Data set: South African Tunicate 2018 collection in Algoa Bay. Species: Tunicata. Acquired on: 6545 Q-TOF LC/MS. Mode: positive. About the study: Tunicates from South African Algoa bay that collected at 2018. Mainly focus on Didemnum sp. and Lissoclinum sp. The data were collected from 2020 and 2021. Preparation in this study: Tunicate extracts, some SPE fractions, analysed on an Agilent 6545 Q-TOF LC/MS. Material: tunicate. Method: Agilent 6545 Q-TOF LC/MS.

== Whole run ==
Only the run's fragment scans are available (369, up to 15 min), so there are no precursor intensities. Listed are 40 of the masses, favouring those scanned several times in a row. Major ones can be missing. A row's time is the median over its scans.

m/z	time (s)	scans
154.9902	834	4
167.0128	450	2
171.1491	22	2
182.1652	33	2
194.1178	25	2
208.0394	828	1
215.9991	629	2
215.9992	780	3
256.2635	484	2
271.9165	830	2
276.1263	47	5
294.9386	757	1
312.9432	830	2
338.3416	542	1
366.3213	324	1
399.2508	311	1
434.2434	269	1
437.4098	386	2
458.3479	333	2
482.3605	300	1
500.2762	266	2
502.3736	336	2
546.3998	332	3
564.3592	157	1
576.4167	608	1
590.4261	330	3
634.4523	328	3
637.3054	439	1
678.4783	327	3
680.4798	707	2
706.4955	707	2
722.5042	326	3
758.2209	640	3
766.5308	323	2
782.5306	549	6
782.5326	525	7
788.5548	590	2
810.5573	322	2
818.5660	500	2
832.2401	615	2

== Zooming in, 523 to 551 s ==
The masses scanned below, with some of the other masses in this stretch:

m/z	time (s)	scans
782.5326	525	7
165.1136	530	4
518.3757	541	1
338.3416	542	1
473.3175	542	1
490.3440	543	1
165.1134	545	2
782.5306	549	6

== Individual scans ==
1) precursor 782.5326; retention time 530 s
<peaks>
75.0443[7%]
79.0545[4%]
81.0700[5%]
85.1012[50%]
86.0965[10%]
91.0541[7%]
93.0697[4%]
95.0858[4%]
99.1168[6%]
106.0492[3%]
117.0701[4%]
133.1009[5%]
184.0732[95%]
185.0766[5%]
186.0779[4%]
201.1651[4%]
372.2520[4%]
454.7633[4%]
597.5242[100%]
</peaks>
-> Lipid PS O-37:5 (C43H76NO9P, [M+H]+); chains and positions are not fixed.
Peak formulas, by exact mass: 75.0443: C3H7O2+; 81.0700: C6H9+; 85.1012: C6H13+; 86.0965: C5H12N+; 91.0541: C7H7+; 93.0697: C7H9+; 99.1168: C7H15+; 117.0701: C9H9+; 133.1009: C10H13+; 184.0732: C5H15NO4P+; 597.5242: C40H69O3+

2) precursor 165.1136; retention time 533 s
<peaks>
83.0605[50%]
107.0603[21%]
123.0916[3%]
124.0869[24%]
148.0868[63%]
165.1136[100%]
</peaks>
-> Ion formula C8H13N4+; adduct and structure open.
Peak formulas, by exact mass: 83.0605: C4H7N2+ (loss of C4H6N2); 107.0603: C6H7N2+ (loss of C2H6N2); 123.0916: C7H11N2+ (loss of CH2N2); 124.0869: C6H10N3+ (loss of C2H3N); 148.0868: C8H10N3+ (loss of NH3); 165.1136: C8H13N4+ (precursor)

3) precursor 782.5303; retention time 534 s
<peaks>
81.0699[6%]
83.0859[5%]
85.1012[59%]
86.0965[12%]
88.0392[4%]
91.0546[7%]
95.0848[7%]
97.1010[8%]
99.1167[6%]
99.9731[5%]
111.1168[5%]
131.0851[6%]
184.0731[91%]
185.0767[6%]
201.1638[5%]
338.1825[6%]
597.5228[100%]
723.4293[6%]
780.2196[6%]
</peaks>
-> Lipid PS O-37:5 (C43H76NO9P, [M+H]+); chains and positions are not fixed.
Peak formulas, by exact mass: 81.0699: C6H9+; 83.0859: C6H11+; 85.1012: C6H13+; 86.0965: C5H12N+; 88.0392: C3H6NO2+; 91.0546: C7H7+; 95.0848: C7H11+; 97.1010: C7H13+; 99.1167: C7H15+; 111.1168: C8H15+; 131.0851: C10H11+; 184.0731: C5H15NO4P+; 201.1638: C15H21+; 597.5228: C40H69O3+

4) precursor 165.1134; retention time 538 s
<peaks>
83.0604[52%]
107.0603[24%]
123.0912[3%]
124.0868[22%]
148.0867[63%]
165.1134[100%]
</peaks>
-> Ion formula C8H13N4+; adduct and structure open.
Peak formulas, by exact mass: 83.0604: C4H7N2+ (loss of C4H6N2); 107.0603: C6H7N2+ (loss of C2H6N2); 123.0912: C7H11N2+ (loss of CH2N2); 124.0868: C6H10N3+ (loss of C2H3N); 148.0867: C8H10N3+ (loss of NH3); 165.1134: C8H13N4+ (precursor)

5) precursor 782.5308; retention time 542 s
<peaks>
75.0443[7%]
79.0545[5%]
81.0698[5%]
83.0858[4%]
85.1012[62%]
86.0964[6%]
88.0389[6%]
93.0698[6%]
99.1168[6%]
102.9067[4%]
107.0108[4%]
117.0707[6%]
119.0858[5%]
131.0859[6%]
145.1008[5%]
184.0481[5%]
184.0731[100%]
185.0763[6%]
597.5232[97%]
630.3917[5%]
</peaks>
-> Lipid PS O-37:5 (C43H76NO9P, [M+H]+); chains and positions are not fixed.
Peak formulas, by exact mass: 75.0443: C3H7O2+; 79.0545: C6H7+; 81.0698: C6H9+; 83.0858: C6H11+; 85.1012: C6H13+; 86.0964: C5H12N+; 88.0389: C3H6NO2+; 93.0698: C7H9+; 99.1168: C7H15+; 117.0707: C9H9+; 119.0858: C9H11+; 131.0859: C10H11+; 145.1008: C11H13+; 184.0731: C5H15NO4P+; 597.5232: C40H69O3+

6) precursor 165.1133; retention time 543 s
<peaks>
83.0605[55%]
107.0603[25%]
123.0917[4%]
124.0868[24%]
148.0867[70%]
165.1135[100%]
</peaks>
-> Ion formula C8H13N4+; adduct and structure open.
Peak formulas, by exact mass: 83.0605: C4H7N2+ (loss of C4H6N2); 107.0603: C6H7N2+ (loss of C2H6N2); 123.0917: C7H11N2+ (loss of CH2N2); 124.0868: C6H10N3+ (loss of C2H3N); 148.0867: C8H10N3+ (loss of NH3); 165.1135: C8H13N4+ (precursor)

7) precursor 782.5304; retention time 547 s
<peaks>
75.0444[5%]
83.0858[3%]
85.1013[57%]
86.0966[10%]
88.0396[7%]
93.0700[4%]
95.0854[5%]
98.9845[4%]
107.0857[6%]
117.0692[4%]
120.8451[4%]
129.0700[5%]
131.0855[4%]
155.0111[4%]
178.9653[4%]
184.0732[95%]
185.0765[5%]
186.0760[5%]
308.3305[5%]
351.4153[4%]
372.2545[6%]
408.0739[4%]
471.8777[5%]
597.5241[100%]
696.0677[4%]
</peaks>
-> Lipid PS O-37:5 (C43H76NO9P, [M+H]+); chains and positions are not fixed.
Peak formulas, by exact mass: 75.0444: C3H7O2+; 85.1013: C6H13+; 86.0966: C5H12N+; 88.0396: C3H6NO2+; 93.0700: C7H9+; 95.0854: C7H11+; 98.9845: H4O4P+; 107.0857: C8H11+; 117.0692: C9H9+; 129.0700: C10H9+; 131.0855: C10H11+; 155.0111: C3H8O5P+; 184.0732: C5H15NO4P+; 308.3305: C21H42N+; 597.5241: C40H69O3+

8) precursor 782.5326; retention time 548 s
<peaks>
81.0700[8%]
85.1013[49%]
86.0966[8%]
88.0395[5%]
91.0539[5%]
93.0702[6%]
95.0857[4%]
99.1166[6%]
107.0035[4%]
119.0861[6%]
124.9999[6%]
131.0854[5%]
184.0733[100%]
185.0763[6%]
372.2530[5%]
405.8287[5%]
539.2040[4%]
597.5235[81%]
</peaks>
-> Lipid PS O-37:5 (C43H76NO9P, [M+H]+); chains and positions are not fixed.
Peak formulas, by exact mass: 81.0700: C6H9+; 85.1013: C6H13+; 86.0966: C5H12N+; 88.0395: C3H6NO2+; 91.0539: C7H7+; 93.0702: C7H9+; 95.0857: C7H11+; 99.1166: C7H15+; 119.0861: C9H11+; 124.9999: C2H6O4P+; 131.0854: C10H11+; 184.0733: C5H15NO4P+; 372.2530: C23H34NO3+; 597.5235: C40H69O3+

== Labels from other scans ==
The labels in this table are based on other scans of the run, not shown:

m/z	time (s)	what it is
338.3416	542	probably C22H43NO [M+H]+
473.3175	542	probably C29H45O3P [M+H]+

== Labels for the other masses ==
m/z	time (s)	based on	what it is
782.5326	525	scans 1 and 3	PS O-37:5, C43H76NO9P [M+H]+
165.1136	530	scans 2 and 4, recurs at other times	C8H13N4+ (perhaps background, or a peak's tail)
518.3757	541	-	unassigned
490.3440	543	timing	probably [M+NH4]+ of the molecule that gives 473.3175 (C29H45O3P)
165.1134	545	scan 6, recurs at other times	C8H13N4+ (perhaps background, or a peak's tail)
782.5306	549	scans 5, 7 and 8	PS O-37:5, C43H76NO9P [M+H]+

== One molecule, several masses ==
- At 542 s, 2 masses probably come from one molecule, C29H45O3P: 473.3175 [M+H]+ and 490.3440 [M+NH4]+.